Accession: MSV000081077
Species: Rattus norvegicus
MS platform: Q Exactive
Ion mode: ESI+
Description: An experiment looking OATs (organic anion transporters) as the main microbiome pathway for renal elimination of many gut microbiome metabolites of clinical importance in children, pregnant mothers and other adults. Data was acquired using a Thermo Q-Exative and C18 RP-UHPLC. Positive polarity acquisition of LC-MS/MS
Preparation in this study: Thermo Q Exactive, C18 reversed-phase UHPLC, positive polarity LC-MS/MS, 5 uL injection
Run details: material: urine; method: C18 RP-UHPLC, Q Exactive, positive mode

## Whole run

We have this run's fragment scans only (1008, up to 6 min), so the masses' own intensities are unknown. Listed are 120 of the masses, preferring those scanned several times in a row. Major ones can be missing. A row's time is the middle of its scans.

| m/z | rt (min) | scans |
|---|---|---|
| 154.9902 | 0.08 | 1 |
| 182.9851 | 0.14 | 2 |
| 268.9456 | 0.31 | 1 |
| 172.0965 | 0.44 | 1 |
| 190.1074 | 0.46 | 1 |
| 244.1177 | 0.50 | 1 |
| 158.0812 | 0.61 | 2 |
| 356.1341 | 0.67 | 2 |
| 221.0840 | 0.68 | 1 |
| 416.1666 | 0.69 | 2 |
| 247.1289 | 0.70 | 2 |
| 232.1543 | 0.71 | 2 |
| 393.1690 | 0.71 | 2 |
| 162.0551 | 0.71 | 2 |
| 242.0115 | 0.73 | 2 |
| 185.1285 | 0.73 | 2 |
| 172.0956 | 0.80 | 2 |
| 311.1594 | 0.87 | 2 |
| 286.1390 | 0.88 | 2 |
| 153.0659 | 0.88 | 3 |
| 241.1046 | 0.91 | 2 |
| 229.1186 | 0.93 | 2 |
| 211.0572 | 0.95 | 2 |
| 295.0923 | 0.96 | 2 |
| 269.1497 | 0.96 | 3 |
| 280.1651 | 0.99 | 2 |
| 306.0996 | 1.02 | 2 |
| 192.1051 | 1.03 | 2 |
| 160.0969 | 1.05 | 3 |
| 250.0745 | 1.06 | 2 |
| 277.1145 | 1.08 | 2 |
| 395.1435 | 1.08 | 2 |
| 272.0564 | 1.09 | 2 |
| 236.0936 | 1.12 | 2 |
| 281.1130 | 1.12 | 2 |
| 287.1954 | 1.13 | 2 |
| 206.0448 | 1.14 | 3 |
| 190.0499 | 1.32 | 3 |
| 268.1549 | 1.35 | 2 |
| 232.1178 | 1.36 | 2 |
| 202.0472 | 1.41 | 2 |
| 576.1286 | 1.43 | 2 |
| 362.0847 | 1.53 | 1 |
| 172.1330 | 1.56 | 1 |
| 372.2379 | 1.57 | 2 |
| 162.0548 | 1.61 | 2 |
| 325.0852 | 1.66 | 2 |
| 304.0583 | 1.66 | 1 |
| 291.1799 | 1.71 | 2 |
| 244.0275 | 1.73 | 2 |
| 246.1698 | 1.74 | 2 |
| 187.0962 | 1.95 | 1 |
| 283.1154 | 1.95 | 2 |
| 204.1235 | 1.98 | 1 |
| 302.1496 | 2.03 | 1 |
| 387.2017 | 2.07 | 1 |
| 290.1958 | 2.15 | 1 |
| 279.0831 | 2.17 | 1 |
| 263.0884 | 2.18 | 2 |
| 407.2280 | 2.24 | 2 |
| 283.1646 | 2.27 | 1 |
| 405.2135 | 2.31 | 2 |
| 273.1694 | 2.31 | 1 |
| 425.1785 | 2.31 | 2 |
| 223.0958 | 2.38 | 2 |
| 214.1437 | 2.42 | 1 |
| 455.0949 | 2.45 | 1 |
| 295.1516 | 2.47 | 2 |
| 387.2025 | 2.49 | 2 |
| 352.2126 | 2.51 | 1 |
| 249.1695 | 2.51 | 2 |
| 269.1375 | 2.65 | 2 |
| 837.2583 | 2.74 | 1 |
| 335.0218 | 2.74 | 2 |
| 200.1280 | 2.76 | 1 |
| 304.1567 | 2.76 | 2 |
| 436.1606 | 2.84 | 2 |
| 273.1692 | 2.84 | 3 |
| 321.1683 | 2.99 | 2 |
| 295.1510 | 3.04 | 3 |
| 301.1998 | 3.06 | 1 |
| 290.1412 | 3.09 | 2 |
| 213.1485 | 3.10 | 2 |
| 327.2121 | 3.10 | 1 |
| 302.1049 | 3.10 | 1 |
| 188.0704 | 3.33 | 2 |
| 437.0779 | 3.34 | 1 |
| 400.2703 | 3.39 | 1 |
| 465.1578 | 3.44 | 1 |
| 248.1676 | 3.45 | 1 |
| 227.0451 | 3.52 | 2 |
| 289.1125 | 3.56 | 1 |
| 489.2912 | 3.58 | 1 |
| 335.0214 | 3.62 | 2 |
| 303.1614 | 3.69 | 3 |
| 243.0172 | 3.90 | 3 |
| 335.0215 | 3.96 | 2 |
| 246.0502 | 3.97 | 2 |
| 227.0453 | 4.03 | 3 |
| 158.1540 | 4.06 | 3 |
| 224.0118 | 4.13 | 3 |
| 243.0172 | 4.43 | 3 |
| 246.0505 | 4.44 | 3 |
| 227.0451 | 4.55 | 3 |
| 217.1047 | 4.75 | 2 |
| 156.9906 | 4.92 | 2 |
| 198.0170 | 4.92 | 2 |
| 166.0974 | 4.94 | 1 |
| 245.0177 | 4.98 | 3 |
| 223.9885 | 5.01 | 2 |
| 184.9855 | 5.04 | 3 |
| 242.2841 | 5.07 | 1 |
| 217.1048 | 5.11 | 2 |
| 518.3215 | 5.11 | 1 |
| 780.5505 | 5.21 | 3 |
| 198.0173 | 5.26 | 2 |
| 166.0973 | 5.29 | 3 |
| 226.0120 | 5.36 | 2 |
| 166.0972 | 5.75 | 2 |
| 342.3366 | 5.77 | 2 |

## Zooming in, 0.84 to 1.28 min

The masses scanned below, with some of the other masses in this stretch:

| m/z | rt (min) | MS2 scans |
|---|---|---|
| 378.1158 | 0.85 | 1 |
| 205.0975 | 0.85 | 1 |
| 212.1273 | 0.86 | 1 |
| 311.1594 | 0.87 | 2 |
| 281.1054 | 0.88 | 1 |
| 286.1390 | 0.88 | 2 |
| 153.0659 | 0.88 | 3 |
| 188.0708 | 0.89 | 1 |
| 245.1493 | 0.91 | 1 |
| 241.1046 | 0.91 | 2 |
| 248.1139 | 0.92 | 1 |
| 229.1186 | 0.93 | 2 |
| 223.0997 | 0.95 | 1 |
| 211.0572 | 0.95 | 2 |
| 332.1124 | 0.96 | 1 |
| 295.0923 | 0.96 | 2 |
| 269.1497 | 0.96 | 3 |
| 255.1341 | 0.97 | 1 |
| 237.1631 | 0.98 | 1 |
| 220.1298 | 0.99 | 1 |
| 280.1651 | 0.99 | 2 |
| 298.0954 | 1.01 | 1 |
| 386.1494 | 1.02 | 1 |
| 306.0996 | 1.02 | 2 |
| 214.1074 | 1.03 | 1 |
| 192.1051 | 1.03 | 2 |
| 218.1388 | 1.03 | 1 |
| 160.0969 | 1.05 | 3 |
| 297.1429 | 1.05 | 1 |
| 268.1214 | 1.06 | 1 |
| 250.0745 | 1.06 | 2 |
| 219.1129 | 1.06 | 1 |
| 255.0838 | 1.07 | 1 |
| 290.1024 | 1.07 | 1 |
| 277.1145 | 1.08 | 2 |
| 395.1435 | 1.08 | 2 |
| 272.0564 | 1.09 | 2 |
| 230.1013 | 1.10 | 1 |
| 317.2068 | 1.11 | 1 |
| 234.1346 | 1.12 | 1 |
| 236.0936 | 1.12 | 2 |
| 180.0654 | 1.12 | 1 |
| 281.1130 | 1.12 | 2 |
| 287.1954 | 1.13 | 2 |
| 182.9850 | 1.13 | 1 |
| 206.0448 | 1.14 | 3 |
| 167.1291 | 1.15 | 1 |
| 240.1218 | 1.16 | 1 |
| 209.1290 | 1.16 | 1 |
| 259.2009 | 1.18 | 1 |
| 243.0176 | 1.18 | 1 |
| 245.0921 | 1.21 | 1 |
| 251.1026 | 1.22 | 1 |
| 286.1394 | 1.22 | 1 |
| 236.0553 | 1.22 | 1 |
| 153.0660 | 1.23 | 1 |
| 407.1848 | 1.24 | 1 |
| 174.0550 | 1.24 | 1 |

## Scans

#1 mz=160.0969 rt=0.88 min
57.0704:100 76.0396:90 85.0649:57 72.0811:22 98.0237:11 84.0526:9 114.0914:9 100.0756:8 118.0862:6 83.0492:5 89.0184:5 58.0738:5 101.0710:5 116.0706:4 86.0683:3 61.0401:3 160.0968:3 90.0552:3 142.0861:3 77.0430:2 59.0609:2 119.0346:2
The ion is C7H14NO3+. Estimated probability 1.00. Class: Carboxylic acids and derivatives.
Peak assignments: m/z 57.0704 C4H9+; m/z 72.0811 C4H10N+ (C3H4O3 lost); m/z 76.0396 C2H6NO2+ (C5H8O lost); m/z 83.0492 C5H7O+ (C2H7NO2 lost); m/z 85.0649 C5H9O+ (C2H5NO2 lost); m/z 98.0237 C4H4NO2+; m/z 100.0756 C5H10NO+ (C2H4O2 lost); m/z 114.0914 C6H12NO+ (CH2O2 lost); m/z 118.0862 C5H12NO2+ (C2H2O lost); m/z 160.0968 precursor

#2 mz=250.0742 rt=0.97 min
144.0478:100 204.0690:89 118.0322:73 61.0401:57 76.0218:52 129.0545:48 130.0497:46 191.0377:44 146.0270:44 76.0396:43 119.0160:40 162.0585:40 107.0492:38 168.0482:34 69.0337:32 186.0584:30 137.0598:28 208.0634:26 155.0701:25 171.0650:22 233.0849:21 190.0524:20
Ion C9H16NO5S+, likely [M+H]+ of C9H15NO5S; structure open. Estimated probability 0.94. Class: Carboxylic acids and derivatives.
Peak assignments: m/z 69.0337 C4H5O+; m/z 76.0218 C2H6NS+; m/z 76.0396 C2H6NO2+; m/z 107.0492 C7H7O+; m/z 118.0322 C4H8NOS+; m/z 119.0160 C4H7O2S+; m/z 129.0545 C6H9O3+; m/z 130.0497 C5H8NO3+; m/z 137.0598 C8H9O2+; m/z 144.0478 C6H10NOS+; m/z 146.0270 C5H8NO2S+; m/z 155.0701 C8H11O3+ (CH5NO2S lost); m/z 162.0585 C6H12NO2S+ (C3H4O3 lost); m/z 168.0482 C8H10NOS+; m/z 171.0650 C8H11O4+ (CH5NOS lost); m/z 186.0584 C8H12NO2S+ (CH2O2 + H2O lost); m/z 190.0524 C7H12NO3S+ (C2H4O2 lost); m/z 191.0377 C7H11O4S+ (C2H5NO lost); m/z 204.0690 C8H14NO3S+ (CH2O2 lost); m/z 208.0634 C7H14NO4S+ (C2H2O lost)
Candidates for C9H15NO5S [M+H]+, with the chance of each: 35% CC(=O)NC(CSCC(C)C(=O)O)C(=O)O; 26% 3-[(2R)-2-acetamido-2-carboxyethyl]sulfanylbutanoic acid, CC(=O)NC(CSC(C)CC(=O)O)C(=O)O; 39% none of these

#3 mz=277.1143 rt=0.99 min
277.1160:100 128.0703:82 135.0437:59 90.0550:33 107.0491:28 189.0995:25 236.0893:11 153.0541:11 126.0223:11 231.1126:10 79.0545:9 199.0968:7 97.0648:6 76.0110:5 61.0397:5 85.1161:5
Ion formula probably C12H18N2NaO4+. This ion alone may not settle the call. Estimated probability 0.70.
Peak assignments: m/z 79.0545 C6H7+; m/z 90.0550 C3H8NO2+; m/z 97.0648 C6H9O+; m/z 107.0491 C7H7O+; m/z 128.0703 C6H10NO2+; m/z 135.0437 C8H7O2+; m/z 153.0541 C8H9O3+; m/z 189.0995 C9H14N2NaO+ (C3H4O3 lost); m/z 199.0968 C10H15O4+ (C2H3N2Na lost); m/z 236.0893 C10H15NNaO4+ (C2H3N lost); m/z 277.1160 precursor

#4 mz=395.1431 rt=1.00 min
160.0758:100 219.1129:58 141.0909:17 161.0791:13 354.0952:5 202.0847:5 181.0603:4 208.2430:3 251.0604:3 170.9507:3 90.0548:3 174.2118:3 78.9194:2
Ion C18H23N2O8+, likely [M+H]+ of C18H22N2O8; structure open. Estimated probability 0.85. Class: Organooxygen compounds.
Peak assignments: m/z 141.0909 C8H13O2+; m/z 160.0758 C10H10NO+; m/z 219.1129 C12H15N2O2+
Candidates for C18H22N2O8 [M+H]+, with the chance of each: 50% CC(=O)NCCc1c[nH]c2ccc(OC3OC(C(=O)O)C(O)C(O)C3O)cc12; 50% none of these

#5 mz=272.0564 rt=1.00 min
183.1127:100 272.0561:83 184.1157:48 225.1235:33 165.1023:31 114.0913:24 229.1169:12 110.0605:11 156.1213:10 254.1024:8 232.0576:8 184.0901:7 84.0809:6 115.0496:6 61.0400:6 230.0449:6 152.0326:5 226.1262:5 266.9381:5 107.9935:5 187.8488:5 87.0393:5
Comes out with scan 2, and the two masses fit one molecule, C9H15NO5S, as [M+H]+ there and [M+Na]+ here. The ion is then C9H15NNaO5S+.

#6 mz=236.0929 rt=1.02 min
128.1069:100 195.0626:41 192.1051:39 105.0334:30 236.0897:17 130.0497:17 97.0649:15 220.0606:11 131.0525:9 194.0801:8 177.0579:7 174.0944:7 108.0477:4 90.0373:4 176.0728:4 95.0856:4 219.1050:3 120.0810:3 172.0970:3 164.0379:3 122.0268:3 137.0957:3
Ion formula probably C12H14NO4+. This spectrum alone may not be enough to confirm it.

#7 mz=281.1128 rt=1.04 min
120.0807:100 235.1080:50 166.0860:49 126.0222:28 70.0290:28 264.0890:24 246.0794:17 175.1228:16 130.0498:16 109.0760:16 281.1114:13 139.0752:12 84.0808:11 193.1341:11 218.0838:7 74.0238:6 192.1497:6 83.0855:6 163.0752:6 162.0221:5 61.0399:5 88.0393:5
Ion C13H17N2O5+, likely [M+H]+ of C13H16N2O5; structure open. Estimated probability 0.98.
Peak assignments: m/z 70.0290 C3H4NO+; m/z 74.0238 C2H4NO2+; m/z 83.0855 C6H11+; m/z 84.0808 C5H10N+; m/z 88.0393 C3H6NO2+; m/z 109.0760 C6H9N2+; m/z 120.0807 C8H10N+; m/z 130.0498 C5H8NO3+; m/z 139.0752 C8H11O2+; m/z 163.0752 C10H11O2+; m/z 166.0860 C9H12NO2+; m/z 175.1228 C11H15N2+; m/z 193.1341 C11H17N2O+ (C2O4 lost); m/z 235.1080 C12H15N2O3+ (CH2O2 lost); m/z 281.1114 precursor
Candidates for C13H16N2O5 [M+H]+, with the chance of each: 9% Asp-Phe, NC(CC(=O)O)C(=O)NC(Cc1ccccc1)C(=O)O; 5% beta-aspartyl-phenylalanine, NC(CC(=O)NC(Cc1ccccc1)C(=O)O)C(=O)O; 86% none of these

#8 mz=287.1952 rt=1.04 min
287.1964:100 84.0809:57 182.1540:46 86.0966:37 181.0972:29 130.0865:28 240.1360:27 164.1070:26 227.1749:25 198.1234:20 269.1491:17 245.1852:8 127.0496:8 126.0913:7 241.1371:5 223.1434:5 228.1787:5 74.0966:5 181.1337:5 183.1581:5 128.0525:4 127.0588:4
Ion formula probably C14H27N2O4+. Estimated probability 0.65.
Peak assignments: m/z 74.0966 C4H12N+; m/z 84.0809 C5H10N+; m/z 86.0966 C5H12N+; m/z 126.0913 C7H12NO+; m/z 127.0496 C5H7N2O2+; m/z 130.0865 C6H12NO2+; m/z 181.1337 C10H17N2O+; m/z 182.1540 C11H20NO+; m/z 223.1434 C12H19N2O2+; m/z 227.1749 C12H23N2O2+ (C2H4O2 lost); m/z 240.1360 C13H20O4+•; m/z 245.1852 C12H25N2O3+ (C2H2O lost); m/z 287.1964 precursor

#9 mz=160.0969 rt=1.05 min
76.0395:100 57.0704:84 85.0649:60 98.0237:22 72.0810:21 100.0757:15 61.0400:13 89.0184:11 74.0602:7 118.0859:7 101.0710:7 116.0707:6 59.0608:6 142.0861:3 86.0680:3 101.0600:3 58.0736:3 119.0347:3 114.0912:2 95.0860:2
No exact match. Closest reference: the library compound, CCCCC(=O)NCCC(=O)O ([M+H]+ 174.1125), shifted by -14.0157 (-CH2). So [M+H]+ of C7H13NO3. The scaffold is a hypothesis.
Peak assignments: m/z 57.0704 C4H9+; m/z 76.0395 C2H6NO2+ (C5H8O lost); m/z 85.0649 C5H9O+ (C2H5NO2 lost); m/z 100.0757 C5H10NO+ (C2H4O2 lost); m/z 114.0912 C6H12NO+ (CH2O2 lost); m/z 118.0859 C5H12NO2+ (C2H2O lost); m/z 142.0861 C7H12NO2+ (H2O lost)

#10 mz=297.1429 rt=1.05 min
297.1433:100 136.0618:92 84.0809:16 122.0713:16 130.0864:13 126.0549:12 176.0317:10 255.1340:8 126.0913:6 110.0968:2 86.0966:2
Ion formula probably C14H21N2O5+. A better scan would help confirm this.

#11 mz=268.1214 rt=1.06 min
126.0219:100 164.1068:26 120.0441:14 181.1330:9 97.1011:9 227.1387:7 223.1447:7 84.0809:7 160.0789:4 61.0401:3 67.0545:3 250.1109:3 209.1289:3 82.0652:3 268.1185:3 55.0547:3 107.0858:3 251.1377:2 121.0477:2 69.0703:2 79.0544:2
Ion C10H22NO5S+, likely [M+H]+ of C10H21NO5S; structure open. Estimated probability 0.92. Class: Fatty Acyls.
Peak assignments: m/z 84.0809 C5H10N+; m/z 97.1011 C7H13+; m/z 120.0441 C7H6NO+; m/z 126.0219 C2H8NO3S+; m/z 164.1068 C10H14NO+; m/z 268.1185 precursor

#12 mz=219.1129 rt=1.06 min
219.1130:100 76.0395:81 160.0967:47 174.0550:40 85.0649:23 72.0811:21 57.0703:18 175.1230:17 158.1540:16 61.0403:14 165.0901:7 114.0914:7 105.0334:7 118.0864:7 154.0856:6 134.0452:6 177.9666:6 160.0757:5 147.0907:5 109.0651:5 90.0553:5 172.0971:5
The ion is C12H15N2O2+. Estimated probability 0.98.
Peak assignments: m/z 57.0703 C4H9+; m/z 72.0811 C4H10N+; m/z 76.0395 C2H6NO2+; m/z 85.0649 C5H9O+; m/z 90.0553 C3H8NO2+; m/z 105.0334 C7H5O+; m/z 109.0651 C7H9O+; m/z 114.0914 C6H12NO+; m/z 154.0856 C8H12NO2+ (C4H3N lost); m/z 160.0757 C10H10NO+ (C2H5NO lost); m/z 165.0901 C10H13O2+ (C2H2N2 lost); m/z 174.0550 C10H8NO2+ (C2H7N lost); m/z 175.1230 C11H15N2+ (CO2 lost); m/z 219.1130 precursor

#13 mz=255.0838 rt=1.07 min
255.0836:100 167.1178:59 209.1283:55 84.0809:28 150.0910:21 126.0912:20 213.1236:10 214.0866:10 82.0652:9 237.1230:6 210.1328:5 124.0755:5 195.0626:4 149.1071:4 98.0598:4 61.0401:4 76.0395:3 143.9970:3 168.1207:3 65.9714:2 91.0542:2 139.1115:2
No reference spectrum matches. Formula: undetermined. By mass alone: 124.0755 C7H10NO+, 98.0598 C5H8NO+, 84.0809 C5H10N+, 82.0652 C5H8N+, 76.0395 C2H6NO2+. Possible markers: 84.0809 (lysine or pipecolate immonium).

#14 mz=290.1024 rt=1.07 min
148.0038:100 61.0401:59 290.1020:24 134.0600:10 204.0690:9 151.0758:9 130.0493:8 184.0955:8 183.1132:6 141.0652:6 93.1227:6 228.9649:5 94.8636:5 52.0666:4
Comes out with scan 11, and together they fit one molecule, C10H21NO5S, as [M+H]+ there and [M+Na]+ here. That would make the ion C10H21NNaO5S+.
Peak assignments: m/z 130.0493 C5H8NO3+; m/z 134.0600 C8H8NO+; m/z 151.0758 C9H11O2+; m/z 204.0690 C8H14NO3S+; m/z 290.1020 precursor

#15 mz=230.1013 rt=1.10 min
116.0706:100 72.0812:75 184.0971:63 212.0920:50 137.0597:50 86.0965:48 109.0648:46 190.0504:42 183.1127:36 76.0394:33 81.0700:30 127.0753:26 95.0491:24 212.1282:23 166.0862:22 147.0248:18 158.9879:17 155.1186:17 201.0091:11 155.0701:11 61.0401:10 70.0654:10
A weak lead: FA 8:2;O2 amide of glycine, C10H15NO5, [M+H]+. Estimated probability 0.62.
Peak assignments: m/z 70.0654 C4H8N+; m/z 72.0812 C4H10N+; m/z 76.0394 C2H6NO2+; m/z 81.0700 C6H9+; m/z 86.0965 C5H12N+; m/z 95.0491 C6H7O+; m/z 109.0648 C7H9O+; m/z 116.0706 C5H10NO2+; m/z 127.0753 C7H11O2+; m/z 137.0597 C8H9O2+ (C2H7NO3 lost); m/z 155.0701 C8H11O3+ (C2H5NO2 lost); m/z 166.0862 C9H12NO2+ (CH2O2 + H2O lost); m/z 184.0971 C9H14NO3+ (CH2O2 lost); m/z 212.0920 C10H14NO4+ (H2O lost)

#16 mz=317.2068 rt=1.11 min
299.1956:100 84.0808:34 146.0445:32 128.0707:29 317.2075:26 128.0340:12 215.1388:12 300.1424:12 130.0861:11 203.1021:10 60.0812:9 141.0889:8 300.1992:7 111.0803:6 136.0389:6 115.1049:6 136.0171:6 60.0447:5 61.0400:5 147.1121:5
Ion C15H29N2O5+, likely [M+H]+ of C15H28N2O5; structure open. Estimated probability 0.72.
Peak assignments: m/z 60.0447 C2H6NO+; m/z 60.0812 C3H10N+; m/z 84.0808 C5H10N+; m/z 111.0803 C7H11O+; m/z 128.0340 C5H6NO3+; m/z 128.0707 C6H10NO2+; m/z 130.0861 C6H12NO2+; m/z 136.0389 C7H6NO2+; m/z 146.0445 C5H8NO4+; m/z 147.1121 C6H15N2O2+; m/z 203.1021 C8H15N2O4+; m/z 215.1388 C10H19N2O3+; m/z 299.1956 C15H27N2O4+ (H2O lost); m/z 317.2075 precursor
Candidates for C15H28N2O5 [M+H]+, with the chance of each: 28% 9-[[(5S)-5-amino-5-carboxypentyl]amino]-9-oxononanoic acid, NC(CCCCNC(=O)CCCCCCCC(=O)O)C(=O)O; 10% 9-[[(1S)-5-amino-1-carboxypentyl]amino]-9-oxononanoic acid, NCCCCC(NC(=O)CCCCCCCC(=O)O)C(=O)O (in silico); 62% none of these

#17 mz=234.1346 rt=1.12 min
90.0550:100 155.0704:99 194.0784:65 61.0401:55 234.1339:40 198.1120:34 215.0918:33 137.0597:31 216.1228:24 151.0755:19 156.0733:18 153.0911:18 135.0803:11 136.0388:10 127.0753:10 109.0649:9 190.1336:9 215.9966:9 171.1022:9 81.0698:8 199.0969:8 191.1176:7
Ion formula probably C10H20NO5+. Estimated probability 0.86.
Peak assignments: m/z 81.0698 C6H9+; m/z 90.0550 C3H8NO2+; m/z 109.0649 C7H9O+; m/z 127.0753 C7H11O2+; m/z 135.0803 C9H11O+; m/z 136.0388 C7H6NO2+; m/z 137.0597 C8H9O2+; m/z 151.0755 C9H11O2+; m/z 153.0911 C9H13O2+; m/z 155.0704 C8H11O3+; m/z 171.1022 C9H15O3+ (CH5NO2 lost); m/z 198.1120 C10H16NO3+ (2 H2O lost); m/z 199.0969 C10H15O4+ (H2O + NH3 lost); m/z 216.1228 C10H18NO4+ (H2O lost); m/z 234.1339 precursor

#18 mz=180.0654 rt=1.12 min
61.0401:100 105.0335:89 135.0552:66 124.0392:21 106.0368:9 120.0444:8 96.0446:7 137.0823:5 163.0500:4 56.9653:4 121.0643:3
Ion formula probably C9H10NO3+. Some main peaks are unassigned, so the spectrum may be mixed.

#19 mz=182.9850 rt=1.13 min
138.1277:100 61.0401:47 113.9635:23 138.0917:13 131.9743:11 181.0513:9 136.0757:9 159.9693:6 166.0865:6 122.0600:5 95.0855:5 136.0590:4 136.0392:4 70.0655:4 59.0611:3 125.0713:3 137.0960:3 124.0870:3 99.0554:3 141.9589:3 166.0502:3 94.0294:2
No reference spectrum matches. Formula: undetermined.

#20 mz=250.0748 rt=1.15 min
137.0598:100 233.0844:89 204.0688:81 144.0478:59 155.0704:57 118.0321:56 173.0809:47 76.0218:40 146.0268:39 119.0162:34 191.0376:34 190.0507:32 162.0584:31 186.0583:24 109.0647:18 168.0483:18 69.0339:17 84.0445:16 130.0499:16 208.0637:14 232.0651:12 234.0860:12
Ion C9H16NO5S+, likely [M+H]+ of C9H15NO5S; structure open. Estimated probability 0.95. Class: Carboxylic acids and derivatives.
Peak assignments: m/z 69.0339 C4H5O+; m/z 76.0218 C2H6NS+; m/z 84.0445 C4H6NO+; m/z 109.0647 C7H9O+; m/z 118.0321 C4H8NOS+; m/z 119.0162 C4H7O2S+; m/z 130.0499 C5H8NO3+; m/z 137.0598 C8H9O2+; m/z 144.0478 C6H10NOS+; m/z 146.0268 C5H8NO2S+; m/z 155.0704 C8H11O3+ (CH5NO2S lost); m/z 162.0584 C6H12NO2S+ (C3H4O3 lost); m/z 168.0483 C8H10NOS+; m/z 173.0809 C8H13O4+ (CH3NOS lost); m/z 186.0583 C8H12NO2S+ (CH2O2 + H2O lost); m/z 191.0376 C7H11O4S+ (C2H5NO lost); m/z 204.0688 C8H14NO3S+ (CH2O2 lost); m/z 208.0637 C7H14NO4S+ (C2H2O lost)
Candidates for C9H15NO5S [M+H]+, with the chance of each: 15% CC(=O)NC(CSCC(C)C(=O)O)C(=O)O; 10% 3-[(2R)-2-acetamido-2-carboxyethyl]sulfanylbutanoic acid, CC(=O)NC(CSC(C)CC(=O)O)C(=O)O; 75% none of these

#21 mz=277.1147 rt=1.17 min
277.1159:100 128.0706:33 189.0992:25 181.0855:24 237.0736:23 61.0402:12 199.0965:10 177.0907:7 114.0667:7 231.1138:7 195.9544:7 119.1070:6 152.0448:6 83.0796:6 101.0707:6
Ion formula probably C12H18N2NaO4+. A better scan would help confirm this. Estimated probability 0.53.
Peak assignments: m/z 101.0707 C4H9N2O+; m/z 119.1070 C6H15O2+; m/z 128.0706 C6H10NO2+; m/z 177.0907 C11H13O2+; m/z 181.0855 C10H13O3+ (C2H5N2NaO lost); m/z 189.0992 C9H14N2NaO+ (C3H4O3 lost); m/z 199.0965 C10H15O4+ (C2H3N2Na lost); m/z 277.1159 precursor

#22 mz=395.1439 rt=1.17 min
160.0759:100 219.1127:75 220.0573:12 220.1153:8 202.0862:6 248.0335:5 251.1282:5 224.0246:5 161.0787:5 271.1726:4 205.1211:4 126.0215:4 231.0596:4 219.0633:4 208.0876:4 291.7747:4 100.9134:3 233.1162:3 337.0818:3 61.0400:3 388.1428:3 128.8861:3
Ion C18H23N2O8+, likely [M+H]+ of C18H22N2O8; structure open. Estimated probability 0.84. Class: Organooxygen compounds.
Peak assignments: m/z 160.0759 C10H10NO+; m/z 202.0862 C12H12NO2+; m/z 219.1127 C12H15N2O2+; m/z 251.1282 C14H19O4+
Candidates for C18H22N2O8 [M+H]+, with the chance of each: 50% CC(=O)NCCc1c[nH]c2ccc(OC3OC(C(=O)O)C(O)C(O)C3O)cc12; 50% none of these

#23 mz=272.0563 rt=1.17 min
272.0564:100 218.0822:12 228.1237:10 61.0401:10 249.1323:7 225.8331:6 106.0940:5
This mass peaks at the same time as that of scan 2, and the two masses fit one molecule, C9H15NO5S, as [M+H]+ there and [M+Na]+ here. The ion is then C9H15NNaO5S+.

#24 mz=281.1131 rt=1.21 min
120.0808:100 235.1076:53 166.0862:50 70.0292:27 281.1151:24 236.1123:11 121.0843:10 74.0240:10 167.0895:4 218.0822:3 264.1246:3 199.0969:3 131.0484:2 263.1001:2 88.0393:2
[M+H]+ of C13H16N2O5; best candidate, uncertain: beta-aspartyl-phenylalanine, NC(CC(=O)NC(Cc1ccccc1)C(=O)O)C(=O)O. Estimated probability 0.62.
Peak assignments: m/z 70.0292 C3H4NO+; m/z 74.0240 C2H4NO2+; m/z 120.0808 C8H10N+; m/z 166.0862 C9H12NO2+; m/z 235.1076 C12H15N2O3+ (CH2O2 lost); m/z 281.1151 precursor
Candidates for C13H16N2O5 [M+H]+, with the chance of each: 62% beta-aspartyl-phenylalanine, NC(CC(=O)NC(Cc1ccccc1)C(=O)O)C(=O)O; 5% Asp-Phe, NC(CC(=O)O)C(=O)NC(Cc1ccccc1)C(=O)O; 33% none of these

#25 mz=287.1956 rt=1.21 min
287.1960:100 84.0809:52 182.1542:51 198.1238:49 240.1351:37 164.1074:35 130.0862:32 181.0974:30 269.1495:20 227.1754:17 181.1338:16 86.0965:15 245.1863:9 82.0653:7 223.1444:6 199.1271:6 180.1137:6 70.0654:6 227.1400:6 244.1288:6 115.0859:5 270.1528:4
Ion formula probably C14H27N2O4+. Estimated probability 0.65.
Peak assignments: m/z 70.0654 C4H8N+; m/z 82.0653 C5H8N+; m/z 84.0809 C5H10N+; m/z 86.0965 C5H12N+; m/z 115.0859 C5H11N2O+; m/z 130.0862 C6H12NO2+; m/z 180.1137 C11H16O2+•; m/z 181.1338 C10H17N2O+; m/z 182.1542 C11H20NO+; m/z 223.1444 C12H19N2O2+; m/z 227.1400 C11H19N2O3+ (C3H8O lost); m/z 227.1754 C12H23N2O2+ (C2H4O2 lost); m/z 240.1351 C13H20O4+•; m/z 245.1863 C12H25N2O3+ (C2H2O lost); m/z 287.1960 precursor

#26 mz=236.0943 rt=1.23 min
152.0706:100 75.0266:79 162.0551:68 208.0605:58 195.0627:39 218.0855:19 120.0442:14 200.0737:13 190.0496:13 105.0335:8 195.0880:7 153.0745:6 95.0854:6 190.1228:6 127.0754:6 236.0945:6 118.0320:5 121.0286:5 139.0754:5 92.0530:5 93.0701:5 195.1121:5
Ion formula probably C9H18NO4S+. This spectrum alone may not be enough to confirm it. Estimated probability 0.66.
Peak assignments: m/z 75.0266 C3H7S+; m/z 92.0530 C3H10NS+; m/z 93.0701 C7H9+; m/z 95.0854 C7H11+; m/z 105.0335 C7H5O+; m/z 118.0320 C4H8NOS+; m/z 120.0442 C7H6NO+; m/z 121.0286 C7H5O2+; m/z 127.0754 C7H11O2+; m/z 139.0754 C8H11O2+; m/z 152.0706 C8H10NO2+; m/z 200.0737 C9H14NO2S+ (2 H2O lost); m/z 218.0855 C9H16NO3S+ (H2O lost); m/z 236.0945 precursor

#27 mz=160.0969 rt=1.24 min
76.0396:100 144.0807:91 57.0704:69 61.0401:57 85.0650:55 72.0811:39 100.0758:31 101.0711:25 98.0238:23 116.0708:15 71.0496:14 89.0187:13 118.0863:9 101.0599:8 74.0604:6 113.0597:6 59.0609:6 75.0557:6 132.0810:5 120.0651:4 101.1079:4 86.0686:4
Ion C7H14NO3+, likely [M+H]+ of C7H13NO3; structure open. Estimated probability 0.92. Class: Carboxylic acids and derivatives. A better scan would help confirm this.
Peak assignments: m/z 57.0704 C4H9+; m/z 71.0496 C4H7O+ (C3H7NO2 lost); m/z 72.0811 C4H10N+ (C3H4O3 lost); m/z 74.0604 C3H8NO+ (C4H6O2 lost); m/z 76.0396 C2H6NO2+ (C5H8O lost); m/z 85.0650 C5H9O+ (C2H5NO2 lost); m/z 98.0238 C4H4NO2+; m/z 100.0758 C5H10NO+ (C2H4O2 lost); m/z 101.0599 C5H9O2+ (C2H5NO lost); m/z 113.0597 C6H9O2+ (CH5NO lost); m/z 116.0708 C5H10NO2+ (C2H4O lost); m/z 118.0863 C5H12NO2+ (C2H2O lost); m/z 120.0651 C4H10NO3+ (C3H4 lost)

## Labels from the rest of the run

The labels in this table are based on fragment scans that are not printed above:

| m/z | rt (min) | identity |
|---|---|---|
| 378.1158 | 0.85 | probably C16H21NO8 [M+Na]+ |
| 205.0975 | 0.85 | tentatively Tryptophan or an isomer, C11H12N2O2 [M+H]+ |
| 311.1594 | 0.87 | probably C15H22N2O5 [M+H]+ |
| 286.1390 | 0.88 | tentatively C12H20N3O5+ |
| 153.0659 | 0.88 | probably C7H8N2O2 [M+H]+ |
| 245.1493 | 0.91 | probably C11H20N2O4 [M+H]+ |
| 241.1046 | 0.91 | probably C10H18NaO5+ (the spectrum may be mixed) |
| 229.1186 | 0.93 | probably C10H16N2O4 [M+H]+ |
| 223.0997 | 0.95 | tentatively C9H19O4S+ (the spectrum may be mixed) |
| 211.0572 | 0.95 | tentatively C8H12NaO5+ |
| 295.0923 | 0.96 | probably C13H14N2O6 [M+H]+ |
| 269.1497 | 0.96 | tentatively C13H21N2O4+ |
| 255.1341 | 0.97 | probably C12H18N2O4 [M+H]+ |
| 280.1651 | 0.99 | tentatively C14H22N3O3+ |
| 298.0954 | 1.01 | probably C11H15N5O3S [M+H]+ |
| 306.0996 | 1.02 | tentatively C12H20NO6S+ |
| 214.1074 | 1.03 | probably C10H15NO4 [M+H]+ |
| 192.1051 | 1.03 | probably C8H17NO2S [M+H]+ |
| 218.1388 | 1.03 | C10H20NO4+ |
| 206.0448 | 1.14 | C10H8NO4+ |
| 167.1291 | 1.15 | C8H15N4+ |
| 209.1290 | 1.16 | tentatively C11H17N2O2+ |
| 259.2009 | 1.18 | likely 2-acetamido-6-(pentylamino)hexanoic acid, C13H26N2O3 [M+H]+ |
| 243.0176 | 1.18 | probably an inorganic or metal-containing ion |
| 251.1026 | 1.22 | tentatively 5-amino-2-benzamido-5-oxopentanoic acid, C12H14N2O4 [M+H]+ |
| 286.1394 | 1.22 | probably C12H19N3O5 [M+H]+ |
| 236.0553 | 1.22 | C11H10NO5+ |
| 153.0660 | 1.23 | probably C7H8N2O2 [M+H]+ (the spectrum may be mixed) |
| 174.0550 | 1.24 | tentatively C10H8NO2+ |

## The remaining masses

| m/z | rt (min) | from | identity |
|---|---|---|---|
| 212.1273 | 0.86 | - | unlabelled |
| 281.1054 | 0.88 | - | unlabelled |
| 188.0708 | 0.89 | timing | probably [M+H-NH3]+ of the molecule that gives 205.0975 (tentatively Tryptophan or an isomer) |
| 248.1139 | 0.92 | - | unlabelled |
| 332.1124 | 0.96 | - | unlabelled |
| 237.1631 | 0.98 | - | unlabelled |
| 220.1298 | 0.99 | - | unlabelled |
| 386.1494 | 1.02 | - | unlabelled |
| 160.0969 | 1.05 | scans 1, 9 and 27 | probably C7H13NO3 [M+H]+ |
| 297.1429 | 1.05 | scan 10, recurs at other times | tentatively C14H21N2O5+ (perhaps background, or a peak's tail) |
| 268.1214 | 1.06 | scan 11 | probably C10H21NO5S [M+H]+ |
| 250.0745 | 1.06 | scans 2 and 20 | probably C9H15NO5S [M+H]+ |
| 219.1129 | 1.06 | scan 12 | C12H15N2O2+ |
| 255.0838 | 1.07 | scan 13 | unlabelled |
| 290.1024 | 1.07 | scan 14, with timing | probably [M+Na]+ of the molecule that gives 268.1214 (C10H21NO5S) |
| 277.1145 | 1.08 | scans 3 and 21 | tentatively C12H18N2NaO4+ |
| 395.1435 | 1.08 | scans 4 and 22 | probably C18H22N2O8 [M+H]+ |
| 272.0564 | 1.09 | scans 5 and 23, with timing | probably [M+Na]+ of the molecule that gives 250.0745 (C9H15NO5S) |
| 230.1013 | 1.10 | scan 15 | tentatively FA 8:2;O2 amide of glycine, C10H15NO5 [M+H]+ |
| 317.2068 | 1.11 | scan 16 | probably C15H28N2O5 [M+H]+ |
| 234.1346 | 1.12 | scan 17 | tentatively C10H20NO5+ |
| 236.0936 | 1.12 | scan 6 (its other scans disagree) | tentatively C12H14NO4+ |
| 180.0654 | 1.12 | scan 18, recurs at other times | tentatively C9H10NO3+ (the spectrum may be mixed) (perhaps background, or a peak's tail) |
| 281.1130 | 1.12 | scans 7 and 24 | tentatively beta-aspartyl-phenylalanine, C13H16N2O5 [M+H]+ |
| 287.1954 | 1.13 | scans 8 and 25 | tentatively C14H27N2O4+ |
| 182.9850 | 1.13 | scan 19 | unlabelled |
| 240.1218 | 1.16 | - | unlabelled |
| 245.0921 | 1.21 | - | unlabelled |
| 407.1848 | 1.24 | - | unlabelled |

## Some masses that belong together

- At 0.85 min, 2 masses probably come from one molecule, tentatively Tryptophan or an isomer (C11H12N2O2): 205.0975 [M+H]+ and 188.0708 [M+H-NH3]+.
- At 1.06 min, 2 masses probably come from one molecule, C10H21NO5S: 268.1214 [M+H]+ and 290.1024 [M+Na]+.
- At 1.06 min, 2 masses probably come from one molecule, C9H15NO5S: 250.0745 [M+H]+ and 272.0564 [M+Na]+.